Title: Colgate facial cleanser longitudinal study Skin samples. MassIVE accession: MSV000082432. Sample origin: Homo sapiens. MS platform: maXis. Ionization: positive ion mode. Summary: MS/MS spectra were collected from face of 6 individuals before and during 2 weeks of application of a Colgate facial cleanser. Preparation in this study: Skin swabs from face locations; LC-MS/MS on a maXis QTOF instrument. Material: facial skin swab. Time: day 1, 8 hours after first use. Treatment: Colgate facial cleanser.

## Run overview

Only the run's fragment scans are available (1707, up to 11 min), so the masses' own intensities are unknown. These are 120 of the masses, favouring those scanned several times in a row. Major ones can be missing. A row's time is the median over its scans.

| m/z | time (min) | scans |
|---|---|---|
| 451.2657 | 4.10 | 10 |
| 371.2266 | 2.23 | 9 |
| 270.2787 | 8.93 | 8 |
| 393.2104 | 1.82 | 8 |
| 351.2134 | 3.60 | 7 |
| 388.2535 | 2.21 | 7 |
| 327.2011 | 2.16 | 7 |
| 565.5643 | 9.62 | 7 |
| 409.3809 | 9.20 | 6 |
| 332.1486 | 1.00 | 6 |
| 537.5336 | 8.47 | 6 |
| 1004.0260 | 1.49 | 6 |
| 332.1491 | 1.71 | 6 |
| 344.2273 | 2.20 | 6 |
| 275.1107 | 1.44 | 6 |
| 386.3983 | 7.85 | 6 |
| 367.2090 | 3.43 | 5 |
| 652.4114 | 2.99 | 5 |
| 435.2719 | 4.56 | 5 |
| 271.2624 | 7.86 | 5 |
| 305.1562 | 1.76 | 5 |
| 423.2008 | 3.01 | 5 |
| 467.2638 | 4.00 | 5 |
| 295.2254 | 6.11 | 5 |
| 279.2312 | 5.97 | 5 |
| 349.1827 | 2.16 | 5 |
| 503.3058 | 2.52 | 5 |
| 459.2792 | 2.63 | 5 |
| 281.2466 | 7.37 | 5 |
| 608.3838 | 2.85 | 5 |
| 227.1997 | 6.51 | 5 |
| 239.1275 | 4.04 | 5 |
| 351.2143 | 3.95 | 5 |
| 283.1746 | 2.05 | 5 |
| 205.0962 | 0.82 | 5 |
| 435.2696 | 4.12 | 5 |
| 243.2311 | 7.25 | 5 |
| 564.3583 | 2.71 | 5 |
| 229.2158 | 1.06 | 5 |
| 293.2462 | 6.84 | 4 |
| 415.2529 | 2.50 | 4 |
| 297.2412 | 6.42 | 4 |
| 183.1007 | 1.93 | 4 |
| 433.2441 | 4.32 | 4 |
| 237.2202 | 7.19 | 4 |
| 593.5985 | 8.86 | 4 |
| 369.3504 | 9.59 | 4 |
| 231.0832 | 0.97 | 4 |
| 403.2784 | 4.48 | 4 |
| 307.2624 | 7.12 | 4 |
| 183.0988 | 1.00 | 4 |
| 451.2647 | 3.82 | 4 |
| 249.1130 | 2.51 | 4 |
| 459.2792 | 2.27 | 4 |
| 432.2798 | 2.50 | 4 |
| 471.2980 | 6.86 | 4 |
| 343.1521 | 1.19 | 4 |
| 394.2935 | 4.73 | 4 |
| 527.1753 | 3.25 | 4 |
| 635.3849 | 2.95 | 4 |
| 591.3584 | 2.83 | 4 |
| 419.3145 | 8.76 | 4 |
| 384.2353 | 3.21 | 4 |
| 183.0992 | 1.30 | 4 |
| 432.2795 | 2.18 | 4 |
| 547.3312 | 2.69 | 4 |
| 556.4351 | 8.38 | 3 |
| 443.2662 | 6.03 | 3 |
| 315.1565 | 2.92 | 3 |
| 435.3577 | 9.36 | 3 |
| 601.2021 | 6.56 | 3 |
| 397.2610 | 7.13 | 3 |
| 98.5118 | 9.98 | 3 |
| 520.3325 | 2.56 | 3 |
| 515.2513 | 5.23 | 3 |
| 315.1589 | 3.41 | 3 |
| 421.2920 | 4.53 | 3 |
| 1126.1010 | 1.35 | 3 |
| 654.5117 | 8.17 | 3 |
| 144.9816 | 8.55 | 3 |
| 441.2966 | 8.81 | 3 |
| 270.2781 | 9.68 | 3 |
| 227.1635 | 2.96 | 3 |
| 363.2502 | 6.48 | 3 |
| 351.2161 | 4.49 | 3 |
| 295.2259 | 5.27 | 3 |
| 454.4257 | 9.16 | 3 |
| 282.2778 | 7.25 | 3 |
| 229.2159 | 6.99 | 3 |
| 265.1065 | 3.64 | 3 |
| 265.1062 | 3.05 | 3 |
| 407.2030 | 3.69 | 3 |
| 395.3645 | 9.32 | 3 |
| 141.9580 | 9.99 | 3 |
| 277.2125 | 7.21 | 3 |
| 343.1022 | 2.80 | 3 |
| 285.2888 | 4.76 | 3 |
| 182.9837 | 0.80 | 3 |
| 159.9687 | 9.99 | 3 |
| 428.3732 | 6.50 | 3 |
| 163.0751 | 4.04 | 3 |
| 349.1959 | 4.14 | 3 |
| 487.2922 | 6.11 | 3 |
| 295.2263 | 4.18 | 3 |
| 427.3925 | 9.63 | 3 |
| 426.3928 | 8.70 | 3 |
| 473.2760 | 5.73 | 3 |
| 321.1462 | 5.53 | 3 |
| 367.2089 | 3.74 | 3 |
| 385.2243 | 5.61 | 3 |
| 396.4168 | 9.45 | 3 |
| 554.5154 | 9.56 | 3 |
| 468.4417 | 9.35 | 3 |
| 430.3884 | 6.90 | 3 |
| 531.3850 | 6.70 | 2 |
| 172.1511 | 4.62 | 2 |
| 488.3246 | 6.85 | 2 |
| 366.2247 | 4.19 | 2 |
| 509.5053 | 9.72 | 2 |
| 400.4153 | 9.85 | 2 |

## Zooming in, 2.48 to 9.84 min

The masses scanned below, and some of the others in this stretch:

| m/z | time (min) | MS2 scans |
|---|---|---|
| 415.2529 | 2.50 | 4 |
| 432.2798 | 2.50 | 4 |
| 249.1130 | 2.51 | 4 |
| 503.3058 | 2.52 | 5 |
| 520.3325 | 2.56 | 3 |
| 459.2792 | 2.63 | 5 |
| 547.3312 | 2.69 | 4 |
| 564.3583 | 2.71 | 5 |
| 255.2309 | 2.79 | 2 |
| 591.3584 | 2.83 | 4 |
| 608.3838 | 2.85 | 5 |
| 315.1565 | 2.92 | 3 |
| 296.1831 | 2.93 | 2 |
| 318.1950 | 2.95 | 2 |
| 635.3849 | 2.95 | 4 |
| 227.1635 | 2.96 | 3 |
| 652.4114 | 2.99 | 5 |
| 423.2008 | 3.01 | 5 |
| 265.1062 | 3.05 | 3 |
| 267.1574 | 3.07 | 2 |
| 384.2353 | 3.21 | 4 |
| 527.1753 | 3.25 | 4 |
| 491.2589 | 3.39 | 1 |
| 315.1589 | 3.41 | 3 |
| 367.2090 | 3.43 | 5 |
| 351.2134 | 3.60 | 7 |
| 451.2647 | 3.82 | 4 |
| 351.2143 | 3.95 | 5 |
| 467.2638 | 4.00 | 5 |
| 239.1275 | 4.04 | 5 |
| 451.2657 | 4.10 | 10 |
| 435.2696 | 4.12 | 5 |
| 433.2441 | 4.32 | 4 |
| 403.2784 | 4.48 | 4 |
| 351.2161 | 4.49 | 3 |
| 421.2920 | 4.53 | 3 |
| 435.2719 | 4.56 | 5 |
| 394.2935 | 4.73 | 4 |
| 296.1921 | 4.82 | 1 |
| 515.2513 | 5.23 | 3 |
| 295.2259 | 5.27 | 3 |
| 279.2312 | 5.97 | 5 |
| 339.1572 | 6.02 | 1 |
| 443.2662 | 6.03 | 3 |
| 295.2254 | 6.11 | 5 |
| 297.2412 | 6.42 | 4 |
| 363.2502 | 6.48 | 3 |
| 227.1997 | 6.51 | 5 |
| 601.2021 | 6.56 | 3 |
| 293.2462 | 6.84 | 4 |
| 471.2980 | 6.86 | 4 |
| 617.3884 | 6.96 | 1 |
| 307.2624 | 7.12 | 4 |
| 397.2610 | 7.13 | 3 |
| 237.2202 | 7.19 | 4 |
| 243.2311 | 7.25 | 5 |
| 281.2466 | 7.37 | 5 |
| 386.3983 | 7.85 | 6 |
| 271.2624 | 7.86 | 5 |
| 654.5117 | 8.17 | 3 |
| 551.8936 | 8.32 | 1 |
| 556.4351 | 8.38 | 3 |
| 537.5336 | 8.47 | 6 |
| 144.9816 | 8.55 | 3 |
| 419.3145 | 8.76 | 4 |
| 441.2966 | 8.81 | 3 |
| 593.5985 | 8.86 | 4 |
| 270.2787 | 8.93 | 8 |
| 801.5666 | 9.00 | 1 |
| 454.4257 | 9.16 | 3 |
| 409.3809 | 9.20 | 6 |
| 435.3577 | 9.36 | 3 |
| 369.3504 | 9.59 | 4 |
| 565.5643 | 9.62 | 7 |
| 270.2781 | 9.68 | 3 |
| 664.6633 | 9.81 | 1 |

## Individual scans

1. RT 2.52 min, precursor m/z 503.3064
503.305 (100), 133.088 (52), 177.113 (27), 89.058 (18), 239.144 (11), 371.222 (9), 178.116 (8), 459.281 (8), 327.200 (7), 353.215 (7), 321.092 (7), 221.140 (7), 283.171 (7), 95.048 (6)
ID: Fragment formulas: 459.281 C20H43O11+, 353.215 C16H33O8+, 327.200 C14H31O8+, 239.144 C17H19O+, 177.113 C8H17O4+, 95.048 C6H7O+. Composition C22H47O12+; not identified further.

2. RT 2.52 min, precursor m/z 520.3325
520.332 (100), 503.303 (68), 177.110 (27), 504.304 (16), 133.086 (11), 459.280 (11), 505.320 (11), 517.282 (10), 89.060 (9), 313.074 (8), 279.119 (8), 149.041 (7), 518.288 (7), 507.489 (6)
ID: Peaks explained: 503.303 C22H47O12+, 133.086 C6H13O3+. Likely undecaethylene glycol, OCCOCCOCCOCCOCCOCCOCCOCCOCCOCCOCCO or a close isomer (C22H46O12, [M+NH4]+). (p = 0.75).
Structure candidates for C22H46O12 [M+NH4]+, most likely first:
undecaethylene glycol, OCCOCCOCCOCCOCCOCCOCCOCCOCCOCCOCCO 0.43
something else 0.57

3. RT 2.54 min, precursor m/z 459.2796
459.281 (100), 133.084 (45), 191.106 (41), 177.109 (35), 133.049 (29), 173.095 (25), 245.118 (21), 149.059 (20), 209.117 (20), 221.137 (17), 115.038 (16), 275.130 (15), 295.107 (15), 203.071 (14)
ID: Peaks explained: 245.118 C15H17O3+, 209.117 C12H17O3+, 191.106 C12H15O2+, 173.095 C12H13O+, 149.059 C9H9O2+, 133.049 C5H9O4+. Tentative composition C20H43O11+. (p = 0.82) Likely class: Organooxygen compounds. Possibly formed in the source.

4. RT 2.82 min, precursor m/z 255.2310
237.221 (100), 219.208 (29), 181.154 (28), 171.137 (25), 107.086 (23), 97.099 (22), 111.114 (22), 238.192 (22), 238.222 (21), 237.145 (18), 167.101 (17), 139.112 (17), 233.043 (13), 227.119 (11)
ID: Assigned product ions: 237.221 C16H29O+, 171.137 C10H19O2+, 139.112 C9H15O+, 107.086 C8H11+. Likely formula C16H30O2 ([M+H]+, ion C16H31O2+).

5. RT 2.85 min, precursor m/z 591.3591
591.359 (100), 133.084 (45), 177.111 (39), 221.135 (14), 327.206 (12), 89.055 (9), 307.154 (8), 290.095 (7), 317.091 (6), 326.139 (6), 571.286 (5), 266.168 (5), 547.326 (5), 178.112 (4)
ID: Assigned product ions: 307.154 C17H23O5+, 177.111 C8H17O4+. Tentative composition C26H55O14+.

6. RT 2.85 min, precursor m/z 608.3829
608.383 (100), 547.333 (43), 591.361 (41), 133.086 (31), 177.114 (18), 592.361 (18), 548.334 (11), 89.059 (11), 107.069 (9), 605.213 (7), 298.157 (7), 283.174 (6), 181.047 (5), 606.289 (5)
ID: Assigned product ions: 591.361 C26H55O14+, 547.333 C24H51O13+, 133.086 C6H13O3+, 89.059 C4H9O2+. Tentative composition C26H58NO14+. (p = 0.75)

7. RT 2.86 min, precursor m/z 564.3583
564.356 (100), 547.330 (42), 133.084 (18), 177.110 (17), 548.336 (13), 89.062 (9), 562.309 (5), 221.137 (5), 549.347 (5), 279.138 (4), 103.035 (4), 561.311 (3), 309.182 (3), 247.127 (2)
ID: [M+NH4]+ of C24H50O13, probably dodecaethylene glycol, OCCOCCOCCOCCOCCOCCOCCOCCOCCOCCOCCOCCO. This scan alone may not settle the call. (p = 0.80).
Structure candidates for C24H50O13 [M+NH4]+, most likely first:
dodecaethylene glycol, OCCOCCOCCOCCOCCOCCOCCOCCOCCOCCOCCOCCO 0.80
something else 0.20

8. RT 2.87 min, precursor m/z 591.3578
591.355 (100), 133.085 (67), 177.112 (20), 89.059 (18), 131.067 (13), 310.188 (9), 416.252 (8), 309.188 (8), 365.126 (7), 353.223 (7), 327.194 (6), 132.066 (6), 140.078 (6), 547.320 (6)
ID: Fragments: 177.112 C8H17O4+, 133.085 C6H13O3+, 89.059 C4H9O2+. [M+H]+ of C26H54O14, probably HO-PEG13-OH, OCCOCCOCCOCCOCCOCCOCCOCCOCCOCCOCCOCCOCCO. (p = 0.83).
Structure candidates for C26H54O14 [M+H]+, most likely first:
HO-PEG13-OH, OCCOCCOCCOCCOCCOCCOCCOCCOCCOCCOCCOCCOCCO 0.83
something else 0.17

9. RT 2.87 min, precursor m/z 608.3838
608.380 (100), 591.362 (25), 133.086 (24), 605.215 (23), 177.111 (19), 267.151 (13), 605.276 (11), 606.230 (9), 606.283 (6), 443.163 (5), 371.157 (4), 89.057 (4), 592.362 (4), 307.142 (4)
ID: Appears at about the same time as scan 8, and the two masses fit one molecule, C26H54O14, as [M+H]+ there and [M+NH4]+ here. So this ion is probably C26H58NO14+.

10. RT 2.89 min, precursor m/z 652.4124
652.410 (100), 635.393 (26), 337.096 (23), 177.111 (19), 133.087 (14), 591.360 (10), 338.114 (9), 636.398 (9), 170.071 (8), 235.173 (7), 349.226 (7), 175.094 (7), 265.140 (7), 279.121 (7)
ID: Composition C28H62NO15+; not identified further. This scan alone may not settle the call.

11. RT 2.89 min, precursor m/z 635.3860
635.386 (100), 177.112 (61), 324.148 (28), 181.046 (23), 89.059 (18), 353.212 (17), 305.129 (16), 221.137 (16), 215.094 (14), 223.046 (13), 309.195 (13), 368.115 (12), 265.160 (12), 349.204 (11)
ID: Composition C28H59O15+; not identified further. This scan alone may not settle the call.

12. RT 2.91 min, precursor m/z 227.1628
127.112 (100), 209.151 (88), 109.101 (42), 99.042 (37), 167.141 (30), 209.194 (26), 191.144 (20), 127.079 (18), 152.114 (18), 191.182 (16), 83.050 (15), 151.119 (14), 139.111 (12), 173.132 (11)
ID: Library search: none. No formula scored well. Mass differences fit H2O to 209.151, 3 H2O to 173.132, C2H4O2 to 167.141.

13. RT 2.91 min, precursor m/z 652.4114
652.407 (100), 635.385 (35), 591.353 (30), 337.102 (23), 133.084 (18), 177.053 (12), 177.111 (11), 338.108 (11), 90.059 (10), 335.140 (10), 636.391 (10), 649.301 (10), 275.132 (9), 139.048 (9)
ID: Assigned product ions: 635.385 C28H59O15+, 591.353 C26H55O14+, 177.111 C8H17O4+, 177.053 C10H9O3+, 133.084 C6H13O3+. Tentative composition C28H62NO15+. (p = 0.75)

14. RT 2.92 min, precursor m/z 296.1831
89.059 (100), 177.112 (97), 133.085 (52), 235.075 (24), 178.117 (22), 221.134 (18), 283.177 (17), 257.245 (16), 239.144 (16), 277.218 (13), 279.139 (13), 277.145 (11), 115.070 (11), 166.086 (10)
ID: Tentative composition C16H26NO4+. This scan alone may not settle the call. (p = 0.77)

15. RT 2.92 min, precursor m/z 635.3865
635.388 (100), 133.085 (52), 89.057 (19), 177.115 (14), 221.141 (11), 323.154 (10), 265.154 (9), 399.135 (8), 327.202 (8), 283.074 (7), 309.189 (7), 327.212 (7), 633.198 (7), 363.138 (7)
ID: Assigned product ions: 327.212 C25H27+, 327.202 C14H31O8+, 309.189 C14H29O7+, 133.085 C6H13O3+. [M+H]+ of C28H58O15; best candidate, uncertain: HO-PEG14-OH, OCCOCCOCCOCCOCCOCCOCCOCCOCCOCCOCCOCCOCCOCCO.

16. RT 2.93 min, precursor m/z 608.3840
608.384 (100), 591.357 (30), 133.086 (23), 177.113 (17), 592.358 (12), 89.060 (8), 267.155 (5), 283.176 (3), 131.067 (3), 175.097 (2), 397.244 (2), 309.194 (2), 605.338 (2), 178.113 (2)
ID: Elutes with scan 8, and together they fit one molecule, C26H54O14, as [M+H]+ there and [M+NH4]+ here. Peaks explained: 591.357 C26H55O14+, 177.113 C8H17O4+, 133.086 C6H13O3+, 89.060 C4H9O2+. [M+NH4]+ of C26H54O14, probably HO-PEG13-OH, OCCOCCOCCOCCOCCOCCOCCOCCOCCOCCOCCOCCOCCO. (p = 0.82).
Structure candidates for C26H54O14 [M+NH4]+, most likely first:
HO-PEG13-OH, OCCOCCOCCOCCOCCOCCOCCOCCOCCOCCOCCOCCOCCO 0.82
something else 0.18

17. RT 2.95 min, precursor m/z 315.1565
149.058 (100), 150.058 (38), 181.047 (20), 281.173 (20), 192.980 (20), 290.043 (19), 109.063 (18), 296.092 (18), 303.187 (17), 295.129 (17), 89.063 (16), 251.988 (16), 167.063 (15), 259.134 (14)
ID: Tentative composition C19H23O4+. This scan alone may not settle the call. Some main peaks are unassigned, so the spectrum may be mixed.

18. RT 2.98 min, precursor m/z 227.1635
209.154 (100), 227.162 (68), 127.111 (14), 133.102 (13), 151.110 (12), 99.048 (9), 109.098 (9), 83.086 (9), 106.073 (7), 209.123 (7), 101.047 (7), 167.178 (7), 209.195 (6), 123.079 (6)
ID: Fragment formulas: 209.154 C13H21O2+, 151.110 C10H15O+, 133.102 C10H13+, 127.111 C8H15O+. Tentative composition C13H23O3+. (p = 0.90).
Structure candidates for C13H22O3 [M+H]+, most likely first:
CCC(O)C#CCC1OC(C)(C)OC1CC 0.17
CC(=O)CC12CCC(C)(COC1O)C2(C)C 0.08
CC12CCC(O)C(C)(C)C13CCC(C2)OO3 0.04
Boscialin, CC(=O)C=CC1(O)C(C)CC(O)CC1(C)C 0.04
something else 0.67

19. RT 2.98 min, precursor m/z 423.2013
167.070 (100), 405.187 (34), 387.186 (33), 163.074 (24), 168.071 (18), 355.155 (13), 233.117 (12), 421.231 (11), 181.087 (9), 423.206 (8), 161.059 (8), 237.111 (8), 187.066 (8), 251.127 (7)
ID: Assigned ions: 355.155 C21H23O5+, 233.117 C14H17O3+, 181.087 C10H13O3+, 167.070 C9H11O3+. [M+H]+ of C22H30O8; best candidate, uncertain: 5,5'-Dimethoxysecoisolariciresinol, COc1cc(CC(CO)C(CO)Cc2cc(OC)c(O)c(OC)c2)cc(OC)c1O. (p = 0.54).
Structure candidates for C22H30O8 [M+H]+, most likely first:
5,5'-Dimethoxysecoisolariciresinol, COc1cc(CC(CO)C(CO)Cc2cc(OC)c(O)c(OC)c2)cc(OC)c1O 0.54
something else 0.46

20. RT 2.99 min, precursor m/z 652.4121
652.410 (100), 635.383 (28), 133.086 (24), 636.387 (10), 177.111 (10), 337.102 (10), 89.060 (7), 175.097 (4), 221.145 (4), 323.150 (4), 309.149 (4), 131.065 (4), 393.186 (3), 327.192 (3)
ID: Appears at about the same time as scan 15, and together they fit one molecule, C28H58O15, as [M+H]+ there and [M+NH4]+ here. Assigned ions: 635.383 C28H59O15+, 177.111 C8H17O4+, 133.086 C6H13O3+. [M+NH4]+ of C28H58O15, probably HO-PEG14-OH, OCCOCCOCCOCCOCCOCCOCCOCCOCCOCCOCCOCCOCCOCCO. (p = 0.83).
Structure candidates for C28H58O15 [M+NH4]+, most likely first:
HO-PEG14-OH, OCCOCCOCCOCCOCCOCCOCCOCCOCCOCCOCCOCCOCCOCCO 0.83
something else 0.17

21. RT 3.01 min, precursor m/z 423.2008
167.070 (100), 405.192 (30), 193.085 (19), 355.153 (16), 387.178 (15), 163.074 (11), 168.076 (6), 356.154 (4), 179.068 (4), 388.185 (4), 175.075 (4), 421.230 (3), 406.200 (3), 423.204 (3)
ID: Fragment formulas: 405.192 C22H29O7+, 193.085 C11H13O3+, 167.070 C9H11O3+. [M+H]+ of C22H30O8; best candidate, uncertain: 5,5'-Dimethoxysecoisolariciresinol, COc1cc(CC(CO)C(CO)Cc2cc(OC)c(O)c(OC)c2)cc(OC)c1O. (p = 0.57). Likely class: Dibenzylbutane lignans.
Structure candidates for C22H30O8 [M+H]+, most likely first:
5,5'-Dimethoxysecoisolariciresinol, COc1cc(CC(CO)C(CO)Cc2cc(OC)c(O)c(OC)c2)cc(OC)c1O 0.57
something else 0.43

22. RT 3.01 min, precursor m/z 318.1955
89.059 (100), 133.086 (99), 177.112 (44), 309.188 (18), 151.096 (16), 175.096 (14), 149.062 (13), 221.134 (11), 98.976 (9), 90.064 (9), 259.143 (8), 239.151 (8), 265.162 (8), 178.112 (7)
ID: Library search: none. No formula scored well. Low-mass fragments fit 89.059 C4H9O2+. Often a marker: 89.059 (polyethylene glycol unit); isomers are possible.

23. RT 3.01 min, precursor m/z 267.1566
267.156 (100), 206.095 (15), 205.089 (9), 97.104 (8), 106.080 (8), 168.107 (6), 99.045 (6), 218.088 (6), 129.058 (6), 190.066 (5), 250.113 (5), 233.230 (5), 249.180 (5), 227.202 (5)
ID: Tentative composition C15H23O4+. This scan alone may not settle the call.

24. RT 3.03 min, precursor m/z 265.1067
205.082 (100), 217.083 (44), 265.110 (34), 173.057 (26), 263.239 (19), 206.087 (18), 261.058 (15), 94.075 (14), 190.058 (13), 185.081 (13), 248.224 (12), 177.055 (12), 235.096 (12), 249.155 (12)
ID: Fragments: 235.096 C13H15O4+, 185.081 C9H13O4+, 177.055 C10H9O3+. Tentative composition C14H17O5+. Some main peaks are unassigned, so the spectrum may be mixed.

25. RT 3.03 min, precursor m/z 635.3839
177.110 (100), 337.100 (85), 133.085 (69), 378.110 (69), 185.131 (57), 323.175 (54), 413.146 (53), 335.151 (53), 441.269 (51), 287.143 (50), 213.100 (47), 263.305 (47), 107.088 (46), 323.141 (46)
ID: Appears at about the same time as scan 20, and together they fit one molecule, C28H58O15, as [M+NH4]+ there and [M+H]+ here. The ion is then C28H59O15+.

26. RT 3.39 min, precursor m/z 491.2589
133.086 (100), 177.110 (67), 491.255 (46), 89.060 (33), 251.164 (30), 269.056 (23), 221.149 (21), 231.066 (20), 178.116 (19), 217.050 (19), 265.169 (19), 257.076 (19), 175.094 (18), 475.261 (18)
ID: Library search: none. No formula scored well. Low-mass fragments fit 89.060 C4H9O2+. Often a marker: 89.060 (polyethylene glycol unit); isomers are possible.

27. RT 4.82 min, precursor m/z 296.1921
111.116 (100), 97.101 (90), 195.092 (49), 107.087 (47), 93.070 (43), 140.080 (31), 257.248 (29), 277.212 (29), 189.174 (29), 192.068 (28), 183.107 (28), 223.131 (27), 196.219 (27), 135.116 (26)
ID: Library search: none. No formula scored well. Low-mass fragments fit 111.116 C8H15+, 97.101 C7H13+, 93.070 C7H9+.

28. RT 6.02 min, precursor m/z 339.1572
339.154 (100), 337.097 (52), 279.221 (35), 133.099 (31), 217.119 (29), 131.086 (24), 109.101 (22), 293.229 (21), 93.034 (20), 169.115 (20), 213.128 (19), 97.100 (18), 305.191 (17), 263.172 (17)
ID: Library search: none. No formula scored well. Low-mass fragments fit 131.086 C10H11+, 109.101 C8H13+, 97.100 C7H13+, 93.034 C6H5O+.

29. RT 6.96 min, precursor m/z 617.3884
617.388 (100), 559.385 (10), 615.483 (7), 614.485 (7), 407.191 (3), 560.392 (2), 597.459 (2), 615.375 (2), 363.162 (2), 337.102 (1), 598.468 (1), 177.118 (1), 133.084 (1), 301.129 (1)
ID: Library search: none. No formula scored well.

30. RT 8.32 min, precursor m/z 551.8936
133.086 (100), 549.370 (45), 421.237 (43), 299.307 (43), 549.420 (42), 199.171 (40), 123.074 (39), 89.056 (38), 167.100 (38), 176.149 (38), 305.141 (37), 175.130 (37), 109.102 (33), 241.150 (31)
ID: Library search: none. No formula scored well. Low-mass fragments fit 109.102 C8H13+.

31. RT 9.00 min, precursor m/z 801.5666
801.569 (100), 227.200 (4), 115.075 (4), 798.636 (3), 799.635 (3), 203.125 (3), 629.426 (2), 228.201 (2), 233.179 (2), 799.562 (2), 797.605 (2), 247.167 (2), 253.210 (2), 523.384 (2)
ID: Tentative composition C42H82NaO12+. This scan alone may not settle the call.

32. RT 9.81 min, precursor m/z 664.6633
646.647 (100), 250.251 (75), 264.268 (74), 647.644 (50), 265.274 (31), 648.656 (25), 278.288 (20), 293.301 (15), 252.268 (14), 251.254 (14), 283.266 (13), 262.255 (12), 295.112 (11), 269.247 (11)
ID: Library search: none. Formula candidates: C43H86NO3+ 0.36.

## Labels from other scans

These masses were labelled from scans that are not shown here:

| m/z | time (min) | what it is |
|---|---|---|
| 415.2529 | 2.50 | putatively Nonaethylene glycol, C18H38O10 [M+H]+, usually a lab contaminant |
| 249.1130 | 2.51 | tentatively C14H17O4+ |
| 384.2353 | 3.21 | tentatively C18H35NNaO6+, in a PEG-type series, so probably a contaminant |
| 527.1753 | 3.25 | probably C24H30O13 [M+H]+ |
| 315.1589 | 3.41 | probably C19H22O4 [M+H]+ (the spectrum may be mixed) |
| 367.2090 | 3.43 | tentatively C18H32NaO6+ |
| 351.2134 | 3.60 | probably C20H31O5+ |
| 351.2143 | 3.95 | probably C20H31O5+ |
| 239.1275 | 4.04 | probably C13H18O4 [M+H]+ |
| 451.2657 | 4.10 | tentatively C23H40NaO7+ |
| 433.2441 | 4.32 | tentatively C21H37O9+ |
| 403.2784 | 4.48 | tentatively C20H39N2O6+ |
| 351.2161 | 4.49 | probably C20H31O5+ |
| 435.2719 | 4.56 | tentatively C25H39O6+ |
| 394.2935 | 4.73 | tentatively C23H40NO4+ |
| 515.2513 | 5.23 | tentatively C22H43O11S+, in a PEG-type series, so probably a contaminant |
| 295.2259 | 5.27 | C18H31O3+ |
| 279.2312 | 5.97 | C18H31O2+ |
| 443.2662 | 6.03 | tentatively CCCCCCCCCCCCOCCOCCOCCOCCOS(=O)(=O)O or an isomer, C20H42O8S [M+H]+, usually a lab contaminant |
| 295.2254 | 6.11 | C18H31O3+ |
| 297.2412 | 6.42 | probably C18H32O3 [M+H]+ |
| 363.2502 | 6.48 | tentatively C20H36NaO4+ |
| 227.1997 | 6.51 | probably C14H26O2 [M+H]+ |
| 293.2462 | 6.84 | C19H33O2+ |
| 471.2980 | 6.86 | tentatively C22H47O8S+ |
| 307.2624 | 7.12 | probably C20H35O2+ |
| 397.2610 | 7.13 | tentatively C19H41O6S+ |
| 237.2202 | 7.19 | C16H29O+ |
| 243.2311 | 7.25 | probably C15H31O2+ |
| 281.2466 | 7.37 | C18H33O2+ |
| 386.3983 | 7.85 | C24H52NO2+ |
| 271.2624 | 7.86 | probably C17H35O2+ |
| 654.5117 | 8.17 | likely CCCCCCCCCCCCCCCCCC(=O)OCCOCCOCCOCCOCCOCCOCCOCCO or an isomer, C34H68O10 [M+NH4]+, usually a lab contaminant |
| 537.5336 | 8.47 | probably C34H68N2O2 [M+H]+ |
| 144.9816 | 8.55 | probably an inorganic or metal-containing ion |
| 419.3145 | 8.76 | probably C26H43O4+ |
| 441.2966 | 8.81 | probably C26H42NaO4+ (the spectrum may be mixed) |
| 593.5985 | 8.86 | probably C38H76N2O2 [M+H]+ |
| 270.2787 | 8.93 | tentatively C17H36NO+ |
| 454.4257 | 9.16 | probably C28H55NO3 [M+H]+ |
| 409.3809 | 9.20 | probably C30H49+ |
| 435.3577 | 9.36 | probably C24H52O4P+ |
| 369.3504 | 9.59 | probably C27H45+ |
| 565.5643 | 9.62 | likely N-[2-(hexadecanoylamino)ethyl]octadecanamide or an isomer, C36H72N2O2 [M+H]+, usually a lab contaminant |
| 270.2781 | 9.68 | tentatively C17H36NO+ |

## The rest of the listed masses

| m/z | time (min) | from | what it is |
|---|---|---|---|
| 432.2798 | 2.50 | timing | probably [M+NH4]+ of the molecule that gives 415.2529 (putatively Nonaethylene glycol), usually a lab contaminant |
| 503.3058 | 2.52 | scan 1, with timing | probably [M+H]+ of the molecule that gives 520.3325 (likely undecaethylene glycol or an isomer), usually a lab contaminant |
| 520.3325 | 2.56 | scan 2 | likely undecaethylene glycol or an isomer, C22H46O12 [M+NH4]+, usually a lab contaminant |
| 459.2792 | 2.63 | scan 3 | tentatively C20H43O11+, in a PEG-type series, so probably a contaminant |
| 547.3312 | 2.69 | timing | probably [M+H]+ of the molecule that gives 564.3583 (likely dodecaethylene glycol), usually a lab contaminant |
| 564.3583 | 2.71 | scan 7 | likely dodecaethylene glycol, C24H50O13 [M+NH4]+, usually a lab contaminant |
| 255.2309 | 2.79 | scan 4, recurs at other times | probably C16H30O2 [M+H]+ (perhaps background, or a peak's tail) |
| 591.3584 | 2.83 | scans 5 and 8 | likely HO-PEG13-OH, C26H54O14 [M+H]+, usually a lab contaminant |
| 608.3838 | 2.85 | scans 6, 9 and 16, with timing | probably [M+NH4]+ of the molecule that gives 591.3584 (likely HO-PEG13-OH), usually a lab contaminant |
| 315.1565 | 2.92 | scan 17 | tentatively C19H23O4+ (the spectrum may be mixed) |
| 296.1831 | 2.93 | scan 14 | tentatively C16H26NO4+, in a PEG-type series, so probably a contaminant |
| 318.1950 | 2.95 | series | probably a PEG-type polymer or detergent, in a series 44.026 Da apart in neutral mass |
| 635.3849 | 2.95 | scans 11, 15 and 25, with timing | probably [M+H]+ of the molecule that gives 652.4114 (likely HO-PEG14-OH), usually a lab contaminant |
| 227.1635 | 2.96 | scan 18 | tentatively C13H23O3+ |
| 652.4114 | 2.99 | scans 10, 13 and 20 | likely HO-PEG14-OH, C28H58O15 [M+NH4]+, usually a lab contaminant |
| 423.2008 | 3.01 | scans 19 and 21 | tentatively 5,5'-Dimethoxysecoisolariciresinol, C22H30O8 [M+H]+ |
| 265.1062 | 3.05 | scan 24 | tentatively C14H17O5+ (the spectrum may be mixed) |
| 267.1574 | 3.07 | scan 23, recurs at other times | tentatively C15H23O4+ (perhaps background, or a peak's tail) |
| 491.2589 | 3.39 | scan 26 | unknown |
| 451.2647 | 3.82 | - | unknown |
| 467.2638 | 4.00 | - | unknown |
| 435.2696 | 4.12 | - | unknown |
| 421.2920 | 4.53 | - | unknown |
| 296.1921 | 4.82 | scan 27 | unknown |
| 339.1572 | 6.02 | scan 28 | unknown |
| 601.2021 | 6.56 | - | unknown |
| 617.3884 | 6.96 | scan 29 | unknown |
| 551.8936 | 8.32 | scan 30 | unknown |
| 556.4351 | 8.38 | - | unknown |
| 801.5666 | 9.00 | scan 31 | tentatively C42H82NaO12+ |
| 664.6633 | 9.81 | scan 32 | unknown |

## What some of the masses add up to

- At 2.50 min, 2 masses probably come from one molecule, putatively Nonaethylene glycol (C18H38O10), usually a lab contaminant: 415.2529 [M+H]+ and 432.2798 [M+NH4]+.
- At 2.56 min, 2 masses probably come from one molecule, likely undecaethylene glycol or an isomer (C22H46O12), usually a lab contaminant: 520.3325 [M+NH4]+ and 503.3058 [M+H]+.
- At 2.71 min, 2 masses probably come from one molecule, likely dodecaethylene glycol (C24H50O13), usually a lab contaminant: 564.3583 [M+NH4]+ and 547.3312 [M+H]+.
- At 2.83 min, 2 masses probably come from one molecule, likely HO-PEG13-OH (C26H54O14), usually a lab contaminant: 591.3584 [M+H]+ and 608.3838 [M+NH4]+.
- At 2.99 min, 2 masses probably come from one molecule, likely HO-PEG14-OH (C28H58O15), usually a lab contaminant: 652.4114 [M+NH4]+ and 635.3849 [M+H]+.